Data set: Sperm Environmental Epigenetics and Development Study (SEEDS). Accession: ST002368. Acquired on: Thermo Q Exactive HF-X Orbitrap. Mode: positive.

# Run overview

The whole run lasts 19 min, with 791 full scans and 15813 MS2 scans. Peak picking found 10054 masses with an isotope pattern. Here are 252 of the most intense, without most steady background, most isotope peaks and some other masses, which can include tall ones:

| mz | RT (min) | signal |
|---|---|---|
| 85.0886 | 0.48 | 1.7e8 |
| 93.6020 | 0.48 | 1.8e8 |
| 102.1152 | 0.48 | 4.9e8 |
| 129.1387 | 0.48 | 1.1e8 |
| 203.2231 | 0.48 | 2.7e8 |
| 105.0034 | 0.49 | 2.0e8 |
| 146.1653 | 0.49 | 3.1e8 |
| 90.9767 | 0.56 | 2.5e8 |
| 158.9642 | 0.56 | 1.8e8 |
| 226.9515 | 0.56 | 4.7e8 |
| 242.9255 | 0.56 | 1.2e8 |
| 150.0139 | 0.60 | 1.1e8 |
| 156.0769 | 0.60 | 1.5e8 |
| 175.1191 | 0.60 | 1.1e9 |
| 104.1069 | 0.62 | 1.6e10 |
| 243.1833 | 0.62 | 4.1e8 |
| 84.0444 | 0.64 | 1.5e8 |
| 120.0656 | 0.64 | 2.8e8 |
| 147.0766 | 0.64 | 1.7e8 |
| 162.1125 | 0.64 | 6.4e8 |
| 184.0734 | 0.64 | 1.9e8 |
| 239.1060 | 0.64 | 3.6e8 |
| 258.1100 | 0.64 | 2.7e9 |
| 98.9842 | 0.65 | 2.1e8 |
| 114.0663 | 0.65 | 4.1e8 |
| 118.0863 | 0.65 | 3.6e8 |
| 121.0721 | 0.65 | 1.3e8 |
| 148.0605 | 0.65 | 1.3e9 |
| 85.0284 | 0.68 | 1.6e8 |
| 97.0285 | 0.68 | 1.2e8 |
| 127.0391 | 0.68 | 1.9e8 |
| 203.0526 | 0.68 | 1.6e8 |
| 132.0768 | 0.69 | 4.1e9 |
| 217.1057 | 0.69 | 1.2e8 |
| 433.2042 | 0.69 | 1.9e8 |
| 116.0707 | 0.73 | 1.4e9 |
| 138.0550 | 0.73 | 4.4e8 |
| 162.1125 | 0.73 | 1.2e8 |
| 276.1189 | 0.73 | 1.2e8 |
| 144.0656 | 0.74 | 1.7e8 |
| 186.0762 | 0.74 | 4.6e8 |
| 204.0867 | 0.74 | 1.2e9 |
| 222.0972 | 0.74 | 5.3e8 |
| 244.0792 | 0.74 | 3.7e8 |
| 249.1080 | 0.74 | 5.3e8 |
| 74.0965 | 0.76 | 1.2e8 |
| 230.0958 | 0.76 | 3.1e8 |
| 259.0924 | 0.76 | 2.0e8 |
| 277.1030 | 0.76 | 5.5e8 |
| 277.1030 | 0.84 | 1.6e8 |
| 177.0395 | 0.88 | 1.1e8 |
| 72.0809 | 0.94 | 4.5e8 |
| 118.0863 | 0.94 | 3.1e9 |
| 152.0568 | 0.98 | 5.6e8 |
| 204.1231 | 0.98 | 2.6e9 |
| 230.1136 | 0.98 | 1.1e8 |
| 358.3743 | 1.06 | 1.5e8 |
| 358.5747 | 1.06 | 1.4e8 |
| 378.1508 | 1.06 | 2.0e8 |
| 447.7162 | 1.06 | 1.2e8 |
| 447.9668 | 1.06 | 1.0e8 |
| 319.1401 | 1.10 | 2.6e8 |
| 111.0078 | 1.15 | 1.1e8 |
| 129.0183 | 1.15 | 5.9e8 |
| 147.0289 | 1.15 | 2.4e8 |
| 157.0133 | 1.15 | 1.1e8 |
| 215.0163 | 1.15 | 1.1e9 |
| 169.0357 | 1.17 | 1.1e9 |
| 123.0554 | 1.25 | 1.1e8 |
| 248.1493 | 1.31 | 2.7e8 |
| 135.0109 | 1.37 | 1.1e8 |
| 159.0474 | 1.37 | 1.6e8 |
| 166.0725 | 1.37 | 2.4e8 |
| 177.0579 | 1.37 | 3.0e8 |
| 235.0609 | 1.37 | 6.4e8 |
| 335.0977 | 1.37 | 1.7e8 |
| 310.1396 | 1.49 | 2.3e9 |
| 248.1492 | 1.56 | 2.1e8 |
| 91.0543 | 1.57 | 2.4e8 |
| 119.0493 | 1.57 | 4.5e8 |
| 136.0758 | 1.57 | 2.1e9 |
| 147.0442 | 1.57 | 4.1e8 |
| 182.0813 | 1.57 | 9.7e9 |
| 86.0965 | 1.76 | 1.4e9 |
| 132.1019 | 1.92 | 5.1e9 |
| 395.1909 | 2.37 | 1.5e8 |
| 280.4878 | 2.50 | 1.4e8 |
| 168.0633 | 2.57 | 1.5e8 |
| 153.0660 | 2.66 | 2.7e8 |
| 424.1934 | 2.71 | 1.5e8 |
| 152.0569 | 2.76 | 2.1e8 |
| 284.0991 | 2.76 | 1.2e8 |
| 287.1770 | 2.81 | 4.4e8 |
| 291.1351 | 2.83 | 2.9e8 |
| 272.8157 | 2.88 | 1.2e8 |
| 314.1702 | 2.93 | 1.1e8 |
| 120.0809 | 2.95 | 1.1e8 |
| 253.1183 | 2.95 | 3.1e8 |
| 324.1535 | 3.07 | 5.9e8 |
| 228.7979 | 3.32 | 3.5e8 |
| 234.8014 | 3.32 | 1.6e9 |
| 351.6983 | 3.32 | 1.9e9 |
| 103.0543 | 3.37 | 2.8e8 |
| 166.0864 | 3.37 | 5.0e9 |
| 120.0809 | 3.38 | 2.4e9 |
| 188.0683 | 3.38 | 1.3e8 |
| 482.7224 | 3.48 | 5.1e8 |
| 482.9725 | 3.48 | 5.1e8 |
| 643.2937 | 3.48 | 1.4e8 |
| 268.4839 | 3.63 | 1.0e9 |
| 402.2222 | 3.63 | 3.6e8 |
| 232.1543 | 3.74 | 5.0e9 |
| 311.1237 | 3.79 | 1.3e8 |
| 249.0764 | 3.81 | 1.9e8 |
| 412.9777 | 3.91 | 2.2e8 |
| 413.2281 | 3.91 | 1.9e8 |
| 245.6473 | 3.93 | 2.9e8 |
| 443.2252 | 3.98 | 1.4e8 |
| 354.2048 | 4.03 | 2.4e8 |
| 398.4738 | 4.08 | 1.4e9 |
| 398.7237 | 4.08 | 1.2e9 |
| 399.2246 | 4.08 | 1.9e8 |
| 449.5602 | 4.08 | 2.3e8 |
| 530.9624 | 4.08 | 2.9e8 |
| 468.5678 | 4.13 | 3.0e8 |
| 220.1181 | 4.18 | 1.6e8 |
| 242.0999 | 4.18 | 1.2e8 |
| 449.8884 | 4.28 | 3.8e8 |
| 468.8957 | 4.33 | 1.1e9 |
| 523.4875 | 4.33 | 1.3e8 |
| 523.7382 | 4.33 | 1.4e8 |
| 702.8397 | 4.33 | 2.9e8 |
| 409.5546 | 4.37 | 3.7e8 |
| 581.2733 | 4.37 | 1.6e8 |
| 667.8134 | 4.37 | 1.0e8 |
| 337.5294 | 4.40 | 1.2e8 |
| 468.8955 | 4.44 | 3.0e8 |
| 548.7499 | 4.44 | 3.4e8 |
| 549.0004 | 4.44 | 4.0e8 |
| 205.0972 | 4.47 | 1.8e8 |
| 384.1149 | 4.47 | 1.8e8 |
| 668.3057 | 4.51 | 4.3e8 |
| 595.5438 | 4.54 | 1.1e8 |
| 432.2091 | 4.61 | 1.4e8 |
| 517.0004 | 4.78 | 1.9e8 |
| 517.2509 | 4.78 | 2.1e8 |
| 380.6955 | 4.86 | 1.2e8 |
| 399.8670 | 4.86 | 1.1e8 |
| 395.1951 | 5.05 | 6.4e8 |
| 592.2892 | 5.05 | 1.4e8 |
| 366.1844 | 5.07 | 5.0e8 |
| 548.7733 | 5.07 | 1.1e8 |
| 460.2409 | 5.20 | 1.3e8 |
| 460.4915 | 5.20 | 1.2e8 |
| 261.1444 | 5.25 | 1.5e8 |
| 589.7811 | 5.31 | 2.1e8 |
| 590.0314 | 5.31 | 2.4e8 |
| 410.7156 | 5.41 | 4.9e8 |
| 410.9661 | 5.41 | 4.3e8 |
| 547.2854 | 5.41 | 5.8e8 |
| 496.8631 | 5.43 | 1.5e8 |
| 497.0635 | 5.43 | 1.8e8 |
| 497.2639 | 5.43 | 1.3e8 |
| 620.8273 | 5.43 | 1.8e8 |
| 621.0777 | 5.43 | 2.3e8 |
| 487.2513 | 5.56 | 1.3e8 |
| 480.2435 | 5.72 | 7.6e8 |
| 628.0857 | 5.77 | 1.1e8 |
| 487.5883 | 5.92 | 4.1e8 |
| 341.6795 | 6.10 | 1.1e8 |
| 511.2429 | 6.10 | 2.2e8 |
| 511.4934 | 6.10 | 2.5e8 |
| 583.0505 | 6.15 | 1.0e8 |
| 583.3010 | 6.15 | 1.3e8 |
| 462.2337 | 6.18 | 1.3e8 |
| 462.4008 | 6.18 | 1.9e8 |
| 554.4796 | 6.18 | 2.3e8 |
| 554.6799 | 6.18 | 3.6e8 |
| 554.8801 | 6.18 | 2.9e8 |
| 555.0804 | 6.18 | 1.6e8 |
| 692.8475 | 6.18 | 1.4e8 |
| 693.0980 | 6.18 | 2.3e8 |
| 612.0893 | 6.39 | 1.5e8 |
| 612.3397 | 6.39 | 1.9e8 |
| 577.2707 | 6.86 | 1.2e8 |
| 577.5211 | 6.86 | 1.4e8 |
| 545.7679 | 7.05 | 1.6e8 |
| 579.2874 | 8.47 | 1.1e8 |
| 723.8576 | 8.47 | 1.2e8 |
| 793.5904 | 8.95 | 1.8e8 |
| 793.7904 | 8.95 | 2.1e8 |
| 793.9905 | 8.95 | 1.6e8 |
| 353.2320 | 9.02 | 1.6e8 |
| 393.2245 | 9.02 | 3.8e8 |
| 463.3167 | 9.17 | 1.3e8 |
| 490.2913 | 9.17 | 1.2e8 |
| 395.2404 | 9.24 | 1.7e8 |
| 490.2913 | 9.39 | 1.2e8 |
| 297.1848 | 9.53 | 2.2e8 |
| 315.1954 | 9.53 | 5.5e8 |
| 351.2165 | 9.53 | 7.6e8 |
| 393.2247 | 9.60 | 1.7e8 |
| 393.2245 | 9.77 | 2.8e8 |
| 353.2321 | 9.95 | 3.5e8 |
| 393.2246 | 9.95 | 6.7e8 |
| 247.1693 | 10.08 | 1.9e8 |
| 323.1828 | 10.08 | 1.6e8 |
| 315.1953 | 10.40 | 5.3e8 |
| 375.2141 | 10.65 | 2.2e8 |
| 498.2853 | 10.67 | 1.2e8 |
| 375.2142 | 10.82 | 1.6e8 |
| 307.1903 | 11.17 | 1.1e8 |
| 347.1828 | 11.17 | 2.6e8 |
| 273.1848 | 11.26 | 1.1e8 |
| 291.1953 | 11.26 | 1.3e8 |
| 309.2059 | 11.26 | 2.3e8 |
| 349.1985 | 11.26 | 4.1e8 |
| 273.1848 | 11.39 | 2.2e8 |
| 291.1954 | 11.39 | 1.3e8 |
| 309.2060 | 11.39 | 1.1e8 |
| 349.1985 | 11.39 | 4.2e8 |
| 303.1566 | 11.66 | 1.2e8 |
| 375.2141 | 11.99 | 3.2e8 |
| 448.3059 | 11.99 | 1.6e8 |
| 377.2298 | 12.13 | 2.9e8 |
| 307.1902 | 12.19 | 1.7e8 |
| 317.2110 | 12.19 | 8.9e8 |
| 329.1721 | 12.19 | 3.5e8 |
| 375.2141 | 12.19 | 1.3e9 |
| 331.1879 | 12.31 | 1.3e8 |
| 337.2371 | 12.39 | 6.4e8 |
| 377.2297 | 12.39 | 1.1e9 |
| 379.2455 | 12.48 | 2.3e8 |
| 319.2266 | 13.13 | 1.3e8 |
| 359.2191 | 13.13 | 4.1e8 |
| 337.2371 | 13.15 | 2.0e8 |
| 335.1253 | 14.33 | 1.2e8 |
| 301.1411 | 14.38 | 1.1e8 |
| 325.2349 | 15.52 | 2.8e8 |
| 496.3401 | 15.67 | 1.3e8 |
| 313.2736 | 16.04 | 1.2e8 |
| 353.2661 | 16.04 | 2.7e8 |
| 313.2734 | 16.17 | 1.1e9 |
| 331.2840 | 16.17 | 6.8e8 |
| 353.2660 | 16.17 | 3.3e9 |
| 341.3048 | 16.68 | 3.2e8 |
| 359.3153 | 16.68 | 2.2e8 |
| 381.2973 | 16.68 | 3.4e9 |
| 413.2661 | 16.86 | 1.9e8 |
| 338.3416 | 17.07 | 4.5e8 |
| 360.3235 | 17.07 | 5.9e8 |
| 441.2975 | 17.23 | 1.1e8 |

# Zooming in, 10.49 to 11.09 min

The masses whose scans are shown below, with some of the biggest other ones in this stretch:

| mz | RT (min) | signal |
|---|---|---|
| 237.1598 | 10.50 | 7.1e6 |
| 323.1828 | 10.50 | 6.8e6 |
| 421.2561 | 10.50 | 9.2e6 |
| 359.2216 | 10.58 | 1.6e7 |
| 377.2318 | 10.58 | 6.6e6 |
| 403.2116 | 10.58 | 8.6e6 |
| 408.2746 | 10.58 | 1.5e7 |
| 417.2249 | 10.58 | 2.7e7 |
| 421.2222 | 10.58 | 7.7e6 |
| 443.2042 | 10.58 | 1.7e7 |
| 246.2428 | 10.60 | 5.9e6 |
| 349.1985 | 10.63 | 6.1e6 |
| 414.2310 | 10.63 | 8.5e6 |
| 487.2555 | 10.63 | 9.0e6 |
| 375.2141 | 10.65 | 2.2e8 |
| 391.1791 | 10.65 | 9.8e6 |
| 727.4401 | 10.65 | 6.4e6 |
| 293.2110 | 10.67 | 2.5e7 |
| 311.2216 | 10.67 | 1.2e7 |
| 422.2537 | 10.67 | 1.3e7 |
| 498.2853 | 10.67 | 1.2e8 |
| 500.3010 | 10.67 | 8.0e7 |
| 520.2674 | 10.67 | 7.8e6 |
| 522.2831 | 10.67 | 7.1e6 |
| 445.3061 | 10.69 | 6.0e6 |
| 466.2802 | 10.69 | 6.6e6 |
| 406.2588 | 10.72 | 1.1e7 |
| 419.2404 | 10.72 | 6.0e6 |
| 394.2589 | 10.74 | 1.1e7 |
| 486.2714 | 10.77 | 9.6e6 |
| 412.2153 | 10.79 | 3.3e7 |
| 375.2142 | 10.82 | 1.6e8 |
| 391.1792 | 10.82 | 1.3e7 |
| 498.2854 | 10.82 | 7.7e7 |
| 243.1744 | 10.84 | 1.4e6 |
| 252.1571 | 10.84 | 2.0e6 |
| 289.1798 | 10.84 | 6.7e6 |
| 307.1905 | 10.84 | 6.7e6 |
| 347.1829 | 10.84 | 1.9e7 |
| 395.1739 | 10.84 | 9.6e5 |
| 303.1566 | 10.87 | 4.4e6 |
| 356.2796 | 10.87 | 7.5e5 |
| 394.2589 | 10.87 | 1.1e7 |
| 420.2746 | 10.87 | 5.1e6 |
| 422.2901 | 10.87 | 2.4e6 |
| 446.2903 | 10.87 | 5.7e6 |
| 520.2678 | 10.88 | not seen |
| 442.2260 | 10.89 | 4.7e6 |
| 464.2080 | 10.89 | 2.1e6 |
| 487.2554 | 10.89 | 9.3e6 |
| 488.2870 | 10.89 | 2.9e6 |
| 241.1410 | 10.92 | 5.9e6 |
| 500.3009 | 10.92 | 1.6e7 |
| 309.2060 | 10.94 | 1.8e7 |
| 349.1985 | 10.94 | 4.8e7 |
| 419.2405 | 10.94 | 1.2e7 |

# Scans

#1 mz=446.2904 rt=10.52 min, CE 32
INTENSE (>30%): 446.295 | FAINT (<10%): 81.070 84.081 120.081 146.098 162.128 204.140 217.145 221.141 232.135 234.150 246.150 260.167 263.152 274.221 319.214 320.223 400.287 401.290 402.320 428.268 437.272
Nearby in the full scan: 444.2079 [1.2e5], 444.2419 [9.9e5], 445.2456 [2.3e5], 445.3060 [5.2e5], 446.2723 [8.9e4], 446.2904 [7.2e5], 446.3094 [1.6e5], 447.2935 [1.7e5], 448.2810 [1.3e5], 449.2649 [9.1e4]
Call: Fragments with one fitting formula: 162.128 C11H16N+, 120.081 C8H10N+, 84.081 C5H10N+, 81.070 C6H9+. Often a marker: 120.081 (phenylalanine immonium), 84.081 (lysine or pipecolate immonium); isomers are possible.

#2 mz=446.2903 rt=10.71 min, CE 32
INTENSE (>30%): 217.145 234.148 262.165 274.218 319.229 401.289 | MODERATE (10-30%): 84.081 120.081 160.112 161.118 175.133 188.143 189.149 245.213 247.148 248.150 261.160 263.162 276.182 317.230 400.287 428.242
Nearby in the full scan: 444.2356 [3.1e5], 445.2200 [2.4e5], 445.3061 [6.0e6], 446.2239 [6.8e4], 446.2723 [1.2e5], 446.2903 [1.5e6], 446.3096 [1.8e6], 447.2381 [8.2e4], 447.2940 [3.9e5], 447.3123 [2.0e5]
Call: Ion formula C26H40NO5+; adduct and structure open. This scan alone may not settle the call. The spectrum may be mixed.

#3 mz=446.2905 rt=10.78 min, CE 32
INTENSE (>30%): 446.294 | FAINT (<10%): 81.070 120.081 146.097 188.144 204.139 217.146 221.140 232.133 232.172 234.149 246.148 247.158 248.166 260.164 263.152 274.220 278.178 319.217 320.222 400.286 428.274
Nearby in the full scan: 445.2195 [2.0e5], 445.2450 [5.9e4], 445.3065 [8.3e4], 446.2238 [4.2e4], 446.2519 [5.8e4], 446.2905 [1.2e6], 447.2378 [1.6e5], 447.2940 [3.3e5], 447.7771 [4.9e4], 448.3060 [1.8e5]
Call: Losses from the precursor: CH2O2 to 400.286. Fragments with one fitting formula: 120.081 C8H10N+, 81.070 C6H9+. Often a marker: 120.081 (phenylalanine immonium); isomers are possible.

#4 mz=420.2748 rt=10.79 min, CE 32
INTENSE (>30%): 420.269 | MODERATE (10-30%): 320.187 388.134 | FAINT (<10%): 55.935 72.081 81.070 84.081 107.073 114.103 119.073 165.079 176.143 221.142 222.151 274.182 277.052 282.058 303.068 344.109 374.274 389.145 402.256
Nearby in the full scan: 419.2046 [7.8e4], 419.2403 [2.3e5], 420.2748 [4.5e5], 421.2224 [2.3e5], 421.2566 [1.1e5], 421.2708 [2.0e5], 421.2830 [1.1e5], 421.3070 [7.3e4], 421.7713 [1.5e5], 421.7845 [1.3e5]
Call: Fragments with one fitting formula: 114.103 C5H12N3+, 84.081 C5H10N+, 81.070 C6H9+, 72.081 C4H10N+. Often a marker: 84.081 (lysine or pipecolate immonium); isomers are possible.

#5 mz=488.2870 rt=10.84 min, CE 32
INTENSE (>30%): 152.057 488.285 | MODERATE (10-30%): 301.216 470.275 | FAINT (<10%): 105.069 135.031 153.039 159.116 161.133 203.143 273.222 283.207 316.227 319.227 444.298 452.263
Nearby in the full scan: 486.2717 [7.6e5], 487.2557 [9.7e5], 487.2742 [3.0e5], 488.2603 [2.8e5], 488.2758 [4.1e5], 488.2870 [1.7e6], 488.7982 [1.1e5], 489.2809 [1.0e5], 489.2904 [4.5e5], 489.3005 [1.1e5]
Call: C25H38N5O5+; most likely C25H37N5O5 as [M+H]+. No structure assigned.
Candidates for C25H37N5O5 [M+H]+, with the chance of each:
0.21 CCCCCC(O)C=CC1C(O)CC(=O)C1CCCCCCC(=O)Nc1nc2[nH]cnc2c(=O)[nH]1 (in silico)
0.79 not listed
Assigned peaks:
m/z 152.057 C5H6N5O+
m/z 301.216 C20H29O2+
m/z 470.275 C25H36N5O4+ (loss of H2O)
m/z 488.285 C25H38N5O5+ (precursor)

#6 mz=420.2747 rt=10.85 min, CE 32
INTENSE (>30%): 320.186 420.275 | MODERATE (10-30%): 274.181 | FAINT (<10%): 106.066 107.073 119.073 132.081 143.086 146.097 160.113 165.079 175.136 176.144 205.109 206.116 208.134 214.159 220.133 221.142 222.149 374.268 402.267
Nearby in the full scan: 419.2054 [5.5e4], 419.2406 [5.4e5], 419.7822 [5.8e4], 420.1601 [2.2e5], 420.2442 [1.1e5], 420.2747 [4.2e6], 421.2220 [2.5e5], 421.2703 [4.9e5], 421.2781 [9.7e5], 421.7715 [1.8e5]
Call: Ion formula probably C24H38NO5+.
Assigned peaks:
m/z 106.066 C7H8N+
m/z 119.073 C8H9N+•
m/z 132.081 C9H10N+
m/z 146.097 C10H12N+
m/z 160.113 C11H14N+
m/z 165.079 C9H11NO2+•
m/z 176.144 C12H18N+
m/z 205.109 C12H15NO2+•
m/z 208.134 C12H18NO2+
m/z 214.159 C15H20N+
m/z 220.133 C13H18NO2+
m/z 221.142 C13H19NO2+•
m/z 222.149 C13H20NO2+
m/z 274.181 C17H24NO2+
m/z 320.186 C18H26NO4+
m/z 374.268 C23H36NO3+ (loss of CH2O2)
m/z 420.275 C24H38NO5+ (precursor)

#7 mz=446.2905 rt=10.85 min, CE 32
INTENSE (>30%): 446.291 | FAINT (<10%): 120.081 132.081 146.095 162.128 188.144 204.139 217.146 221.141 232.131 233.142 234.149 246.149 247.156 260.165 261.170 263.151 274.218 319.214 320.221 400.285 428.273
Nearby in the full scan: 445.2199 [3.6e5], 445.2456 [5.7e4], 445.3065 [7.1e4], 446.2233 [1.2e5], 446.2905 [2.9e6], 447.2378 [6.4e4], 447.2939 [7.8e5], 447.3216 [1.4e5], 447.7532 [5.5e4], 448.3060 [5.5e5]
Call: Ion formula C26H40NO5+; adduct and structure open.
Assigned peaks:
m/z 120.081 C8H10N+
m/z 132.081 C9H10N+
m/z 162.128 C11H16N+
m/z 188.144 C13H18N+
m/z 204.139 C13H18NO+
m/z 217.146 C14H19NO+•
m/z 233.142 C14H19NO2+•
m/z 234.149 C14H20NO2+
m/z 246.149 C15H20NO2+
m/z 247.156 C15H21NO2+•
m/z 260.165 C16H22NO2+
m/z 261.170 C13H25O5+
m/z 263.151 C15H21NO3+•
m/z 319.214 C19H29NO3+•
m/z 400.285 C25H38NO3+ (loss of CH2O2)
m/z 446.291 C26H40NO5+ (precursor)

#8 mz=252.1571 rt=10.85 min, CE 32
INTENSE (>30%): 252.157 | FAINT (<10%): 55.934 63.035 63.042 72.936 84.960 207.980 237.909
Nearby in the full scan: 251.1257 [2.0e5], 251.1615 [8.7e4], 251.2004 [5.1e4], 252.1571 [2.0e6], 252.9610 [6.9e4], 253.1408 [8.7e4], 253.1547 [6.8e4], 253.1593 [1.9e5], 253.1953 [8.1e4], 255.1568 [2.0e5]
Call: Ion formula C12H23NNaO3+; adduct and structure open. This ion alone may not settle the call.

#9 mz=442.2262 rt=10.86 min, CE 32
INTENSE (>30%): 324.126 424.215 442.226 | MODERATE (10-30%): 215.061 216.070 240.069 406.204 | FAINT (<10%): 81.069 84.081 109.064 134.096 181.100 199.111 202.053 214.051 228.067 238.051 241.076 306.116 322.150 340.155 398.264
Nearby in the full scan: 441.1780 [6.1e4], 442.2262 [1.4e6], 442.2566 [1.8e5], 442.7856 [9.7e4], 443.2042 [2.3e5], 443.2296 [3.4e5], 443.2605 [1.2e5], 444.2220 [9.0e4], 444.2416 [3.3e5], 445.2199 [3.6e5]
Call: Ion formula C22H36NO6S+; adduct and structure open. This scan alone may not settle the call.
Candidates for C22H37NO7S [M+H-H2O]+, with the chance of each:
0.15 CCCCCC(O)C=CC1C(O)CC(=O)C1CC=CCCCC(=O)NCCS(=O)(=O)O
0.85 not listed
Assigned peaks:
m/z 84.081 C5H10N+
m/z 199.111 C14H15O+
m/z 215.061 C9H13NO3S+•
m/z 216.070 C9H14NO3S+
m/z 240.069 C11H14NO3S+
m/z 324.126 C16H22NO4S+
m/z 406.204 C22H32NO4S+ (loss of 2 H2O)
m/z 424.215 C22H34NO5S+ (loss of H2O)
m/z 442.226 C22H36NO6S+ (precursor)

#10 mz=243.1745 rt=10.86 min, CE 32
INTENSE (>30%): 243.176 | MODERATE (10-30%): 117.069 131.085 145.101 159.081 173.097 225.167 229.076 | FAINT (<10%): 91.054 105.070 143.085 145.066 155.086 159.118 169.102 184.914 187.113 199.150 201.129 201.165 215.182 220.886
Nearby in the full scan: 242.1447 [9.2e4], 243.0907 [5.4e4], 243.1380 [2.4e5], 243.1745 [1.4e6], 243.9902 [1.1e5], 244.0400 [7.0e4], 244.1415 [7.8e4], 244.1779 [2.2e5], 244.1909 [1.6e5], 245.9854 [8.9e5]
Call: Losses from the precursor: C2H2O to 201.165, C3H6 to 201.129, C4H8 to 187.113. Fragments with one fitting formula: 169.102 C13H13+, 145.101 C11H13+, 143.085 C11H11+, 131.085 C10H11+, 105.070 C8H9+, 91.054 C7H7+. Often a marker: 91.054 (benzyl or tropylium); isomers are possible.

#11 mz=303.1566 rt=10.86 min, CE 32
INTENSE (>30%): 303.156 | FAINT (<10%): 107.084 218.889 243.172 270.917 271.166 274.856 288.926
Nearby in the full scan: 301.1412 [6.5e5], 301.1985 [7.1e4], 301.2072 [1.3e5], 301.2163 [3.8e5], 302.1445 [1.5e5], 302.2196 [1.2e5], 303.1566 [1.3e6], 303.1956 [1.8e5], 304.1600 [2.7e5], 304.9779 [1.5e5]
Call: Ion formula C16H24NaO4+; adduct and structure open. This ion alone may not settle the call.

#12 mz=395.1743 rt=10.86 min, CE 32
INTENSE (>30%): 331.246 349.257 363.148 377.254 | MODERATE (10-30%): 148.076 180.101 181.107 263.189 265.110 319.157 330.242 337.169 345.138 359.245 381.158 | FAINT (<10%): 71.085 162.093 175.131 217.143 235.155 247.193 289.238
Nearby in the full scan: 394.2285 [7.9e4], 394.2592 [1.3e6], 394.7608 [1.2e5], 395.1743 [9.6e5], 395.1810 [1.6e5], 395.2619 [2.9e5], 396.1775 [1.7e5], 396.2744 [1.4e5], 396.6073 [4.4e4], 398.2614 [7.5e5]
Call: Losses from the precursor: CH4O to 363.148. Fragments with one fitting formula: 71.085 C5H11+.

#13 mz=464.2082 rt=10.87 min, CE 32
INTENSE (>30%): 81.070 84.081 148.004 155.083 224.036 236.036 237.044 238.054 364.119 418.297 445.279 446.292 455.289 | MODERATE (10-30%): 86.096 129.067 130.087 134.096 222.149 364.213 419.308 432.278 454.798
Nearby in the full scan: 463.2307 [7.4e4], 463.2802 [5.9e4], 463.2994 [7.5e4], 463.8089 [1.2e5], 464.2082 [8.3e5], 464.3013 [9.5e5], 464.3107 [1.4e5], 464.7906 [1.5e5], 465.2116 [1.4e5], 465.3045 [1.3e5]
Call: C22H35NNaO6S+; most likely C22H35NO6S as [M+Na]+. No structure assigned. This scan alone may not settle the call. The spectrum may be mixed.
Assigned peaks:
m/z 81.070 C6H9+
m/z 84.081 C5H10N+
m/z 86.096 C5H12N+
m/z 130.087 C6H12NO2+
m/z 134.096 C9H12N+
m/z 148.004 C2H7NNaO3S+
m/z 222.149 C13H20NO2+
m/z 224.036 C8H11NNaO3S+
m/z 236.036 C9H11NNaO3S+
m/z 237.044 C9H12NNaO3S+•
m/z 238.054 C11H12NO3S+
m/z 364.119 C16H23NNaO5S+
m/z 364.213 C20H30NO5+ (loss of C2H5NaOS)

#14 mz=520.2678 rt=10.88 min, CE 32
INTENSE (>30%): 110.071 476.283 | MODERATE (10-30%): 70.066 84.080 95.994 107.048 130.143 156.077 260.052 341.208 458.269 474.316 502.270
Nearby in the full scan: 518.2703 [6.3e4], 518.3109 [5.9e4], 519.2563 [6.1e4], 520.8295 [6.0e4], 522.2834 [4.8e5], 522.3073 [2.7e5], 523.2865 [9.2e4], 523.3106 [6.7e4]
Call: Ion formula C29H39NNaO6+; adduct and structure open. This scan alone may not settle the call.

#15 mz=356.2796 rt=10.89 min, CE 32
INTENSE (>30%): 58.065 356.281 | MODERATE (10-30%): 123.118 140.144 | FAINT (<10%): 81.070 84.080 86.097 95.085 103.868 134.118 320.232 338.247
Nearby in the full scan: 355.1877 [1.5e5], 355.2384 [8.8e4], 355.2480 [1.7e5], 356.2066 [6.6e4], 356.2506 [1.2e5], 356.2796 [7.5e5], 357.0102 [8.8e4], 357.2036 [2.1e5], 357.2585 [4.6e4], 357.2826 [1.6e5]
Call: C20H38NO4+; most likely C20H37NO4 as [M+H]+. No structure assigned. Likely class: Fatty Acyls.
Candidates for C20H37NO4 [M+H]+, with the chance of each:
0.11 COC(=O)CCCCCCCCC(=O)OC1CC(C)(C)NC(C)(C)C1 (in silico)
0.03 CCC(C)(CC(C)(C)C(=O)OC)C(=O)OC1CC(C)(C)NC(C)(C)C1
0.86 not listed
Assigned peaks:
m/z 58.065 C3H8N+
m/z 81.070 C6H9+
m/z 84.080 C5H10N+
m/z 86.097 C5H12N+
m/z 95.085 C7H11+
m/z 123.118 C9H15+
m/z 134.118 C6H16NO2+
m/z 140.144 C9H18N+
m/z 356.281 C20H38NO4+ (precursor)

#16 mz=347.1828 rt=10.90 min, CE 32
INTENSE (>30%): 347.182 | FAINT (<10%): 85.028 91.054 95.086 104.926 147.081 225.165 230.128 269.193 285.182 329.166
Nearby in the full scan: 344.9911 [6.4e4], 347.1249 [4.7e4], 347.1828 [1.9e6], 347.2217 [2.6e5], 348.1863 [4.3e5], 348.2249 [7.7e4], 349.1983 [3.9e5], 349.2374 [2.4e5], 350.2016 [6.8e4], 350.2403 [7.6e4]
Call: Ion formula probably C18H28NaO5+. This scan alone may not settle the call.

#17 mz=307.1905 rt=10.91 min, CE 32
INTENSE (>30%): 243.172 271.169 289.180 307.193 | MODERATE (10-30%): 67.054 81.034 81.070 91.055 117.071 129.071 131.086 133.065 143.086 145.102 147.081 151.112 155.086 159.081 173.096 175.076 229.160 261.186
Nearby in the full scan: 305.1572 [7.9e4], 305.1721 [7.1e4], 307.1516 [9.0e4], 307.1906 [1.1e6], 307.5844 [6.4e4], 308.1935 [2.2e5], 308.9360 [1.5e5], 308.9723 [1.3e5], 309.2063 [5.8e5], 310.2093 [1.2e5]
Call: Losses from the precursor: H2O to 289.180, 2 H2O to 271.169, CH2O2 to 261.186. Fragments with one fitting formula: 151.112 C10H15O+, 145.102 C11H13+, 143.086 C11H11+, 131.086 C10H11+, 117.071 C9H9+, 91.055 C7H7+, 81.070 C6H9+, 81.034 C5H5O+, 67.054 C5H7+.

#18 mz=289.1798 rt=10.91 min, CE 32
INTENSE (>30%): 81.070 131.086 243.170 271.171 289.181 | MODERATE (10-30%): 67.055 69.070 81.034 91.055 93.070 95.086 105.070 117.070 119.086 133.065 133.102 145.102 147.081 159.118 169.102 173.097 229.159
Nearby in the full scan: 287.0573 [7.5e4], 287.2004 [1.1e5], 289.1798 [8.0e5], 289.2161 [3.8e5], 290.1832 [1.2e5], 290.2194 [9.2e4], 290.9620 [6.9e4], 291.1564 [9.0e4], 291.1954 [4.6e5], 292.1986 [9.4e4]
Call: Ion formula C18H25O3+; adduct and structure open.
Assigned peaks:
m/z 67.055 C5H7+
m/z 69.070 C5H9+
m/z 81.034 C5H5O+
m/z 81.070 C6H9+
m/z 91.055 C7H7+
m/z 93.070 C7H9+
m/z 95.086 C7H11+
m/z 105.070 C8H9+
m/z 117.070 C9H9+
m/z 119.086 C9H11+
m/z 131.086 C10H11+
m/z 133.065 C9H9O+
m/z 133.102 C10H13+
m/z 147.081 C10H11O+
m/z 159.118 C12H15+
m/z 169.102 C13H13+
m/z 173.097 C12H13O+
m/z 229.159 C16H21O+ (loss of C2H4O2)
m/z 289.181 C18H25O3+ (precursor)

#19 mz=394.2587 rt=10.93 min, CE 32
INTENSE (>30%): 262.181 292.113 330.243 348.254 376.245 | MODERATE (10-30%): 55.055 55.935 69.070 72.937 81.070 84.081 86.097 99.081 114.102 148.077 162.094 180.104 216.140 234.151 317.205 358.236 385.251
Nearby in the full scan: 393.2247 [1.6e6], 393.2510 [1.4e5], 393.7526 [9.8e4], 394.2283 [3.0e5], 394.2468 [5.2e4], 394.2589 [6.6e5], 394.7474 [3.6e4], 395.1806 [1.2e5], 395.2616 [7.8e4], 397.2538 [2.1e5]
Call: Losses from the precursor: CH2O2 to 348.254, CH2O2 + H2O to 330.243. Fragments with one fitting formula: 114.102 C5H12N3+, 99.081 C6H11O+, 86.097 C5H12N+, 84.081 C5H10N+, 81.070 C6H9+, 69.070 C5H9+, 55.055 C4H7+. Often a marker: 84.081 (lysine or pipecolate immonium); isomers are possible.

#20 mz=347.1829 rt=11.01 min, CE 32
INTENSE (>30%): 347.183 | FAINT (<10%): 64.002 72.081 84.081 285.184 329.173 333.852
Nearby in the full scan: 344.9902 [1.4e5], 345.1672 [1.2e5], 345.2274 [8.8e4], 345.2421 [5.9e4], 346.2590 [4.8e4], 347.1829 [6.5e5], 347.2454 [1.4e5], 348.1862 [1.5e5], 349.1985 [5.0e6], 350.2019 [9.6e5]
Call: Losses from the precursor: H2O to 329.173. Fragments with one fitting formula: 84.081 C5H10N+, 72.081 C4H10N+.

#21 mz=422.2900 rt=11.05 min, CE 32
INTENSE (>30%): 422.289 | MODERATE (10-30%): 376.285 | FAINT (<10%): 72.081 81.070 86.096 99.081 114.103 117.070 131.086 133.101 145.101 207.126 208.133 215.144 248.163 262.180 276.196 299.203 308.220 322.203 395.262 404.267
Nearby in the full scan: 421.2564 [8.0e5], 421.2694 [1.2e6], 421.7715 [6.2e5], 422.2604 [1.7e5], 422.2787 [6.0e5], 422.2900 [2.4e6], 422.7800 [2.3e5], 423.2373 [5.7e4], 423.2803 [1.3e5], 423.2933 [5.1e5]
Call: Ion formula probably C24H40NO5+.
Assigned peaks:
m/z 72.081 C4H10N+
m/z 81.070 C6H9+
m/z 86.096 C5H12N+
m/z 99.081 C6H11O+
m/z 117.070 C9H9+
m/z 131.086 C10H11+
m/z 133.101 C10H13+
m/z 145.101 C11H13+
m/z 207.126 C12H17NO2+•
m/z 208.133 C12H18NO2+
m/z 262.180 C16H24NO2+
m/z 276.196 C17H26NO2+
m/z 376.285 C23H38NO3+ (loss of CH2O2)
m/z 422.289 C24H40NO5+ (precursor)

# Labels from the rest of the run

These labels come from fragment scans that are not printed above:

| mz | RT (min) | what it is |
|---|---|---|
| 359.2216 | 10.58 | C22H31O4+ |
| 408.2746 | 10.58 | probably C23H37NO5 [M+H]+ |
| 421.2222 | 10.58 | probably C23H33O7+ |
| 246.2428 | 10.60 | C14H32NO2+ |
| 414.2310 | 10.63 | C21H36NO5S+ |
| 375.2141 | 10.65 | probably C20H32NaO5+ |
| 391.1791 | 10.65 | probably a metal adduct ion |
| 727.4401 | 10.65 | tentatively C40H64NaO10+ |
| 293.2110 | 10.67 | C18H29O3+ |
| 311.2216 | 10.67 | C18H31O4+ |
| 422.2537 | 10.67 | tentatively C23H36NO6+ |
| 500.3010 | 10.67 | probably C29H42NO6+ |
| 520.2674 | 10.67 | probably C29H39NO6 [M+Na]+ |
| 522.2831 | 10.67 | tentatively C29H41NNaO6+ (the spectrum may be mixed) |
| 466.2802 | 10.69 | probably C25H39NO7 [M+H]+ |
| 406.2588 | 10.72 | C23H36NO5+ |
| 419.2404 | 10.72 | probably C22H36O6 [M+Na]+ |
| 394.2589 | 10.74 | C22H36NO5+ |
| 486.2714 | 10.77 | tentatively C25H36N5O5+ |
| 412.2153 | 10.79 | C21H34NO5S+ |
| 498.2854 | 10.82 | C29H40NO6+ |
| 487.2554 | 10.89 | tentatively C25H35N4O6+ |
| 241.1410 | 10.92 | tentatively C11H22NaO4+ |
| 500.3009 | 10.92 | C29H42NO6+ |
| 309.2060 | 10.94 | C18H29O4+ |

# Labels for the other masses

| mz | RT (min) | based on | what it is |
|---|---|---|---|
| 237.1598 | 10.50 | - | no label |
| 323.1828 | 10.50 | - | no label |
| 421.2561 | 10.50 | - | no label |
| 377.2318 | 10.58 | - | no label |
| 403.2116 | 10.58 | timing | probably [M+H-H2O]+ of the molecule that gives 421.2222 (C23H32O7) |
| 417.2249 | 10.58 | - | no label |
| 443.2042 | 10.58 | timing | probably [M+Na]+ of the molecule that gives 421.2222 (C23H32O7) |
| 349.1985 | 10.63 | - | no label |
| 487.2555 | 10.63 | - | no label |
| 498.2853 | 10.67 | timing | probably [M+H]+ of the molecule that gives 520.2674 (C29H39NO6) |
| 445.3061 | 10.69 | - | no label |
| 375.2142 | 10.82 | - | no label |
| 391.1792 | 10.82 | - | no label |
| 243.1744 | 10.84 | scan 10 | no label |
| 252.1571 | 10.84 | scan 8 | probably C12H23NNaO3+ |
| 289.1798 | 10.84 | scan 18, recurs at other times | C18H25O3+ (perhaps background, or a peak's tail) |
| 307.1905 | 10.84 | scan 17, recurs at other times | no label (perhaps background, or a peak's tail) |
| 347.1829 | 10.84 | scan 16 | tentatively C18H28NaO5+ |
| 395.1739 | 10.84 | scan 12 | no label |
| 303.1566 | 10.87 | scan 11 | probably C16H24NaO4+ |
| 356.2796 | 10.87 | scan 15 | probably C20H37NO4 [M+H]+ |
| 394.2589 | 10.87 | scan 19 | no label |
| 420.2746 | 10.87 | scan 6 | tentatively C24H38NO5+ |
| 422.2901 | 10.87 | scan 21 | tentatively C24H40NO5+ |
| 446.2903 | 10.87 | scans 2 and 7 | probably C26H40NO5+ (the spectrum may be mixed) |
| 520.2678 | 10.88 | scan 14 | probably C29H39NNaO6+ (not in the survey scan, so doubtful) |
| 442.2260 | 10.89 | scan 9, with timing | probably [M+H]+ of the molecule that gives 464.2080 (C22H35NO6S) |
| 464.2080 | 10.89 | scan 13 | probably C22H35NO6S [M+Na]+ (the spectrum may be mixed) |
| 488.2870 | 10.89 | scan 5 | probably C25H37N5O5 [M+H]+ |
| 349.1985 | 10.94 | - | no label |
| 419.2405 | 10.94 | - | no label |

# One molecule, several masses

- At 10.58 min, 3 masses probably come from one molecule, C23H32O7: 421.2222 [M+H]+, 443.2042 [M+Na]+ and 403.2116 [M+H-H2O]+.
- At 10.67 min, 2 masses probably come from one molecule, C29H39NO6: 520.2674 [M+Na]+ and 498.2853 [M+H]+.
- At 10.89 min, 2 masses probably come from one molecule, C22H35NO6S: 464.2080 [M+Na]+ and 442.2260 [M+H]+.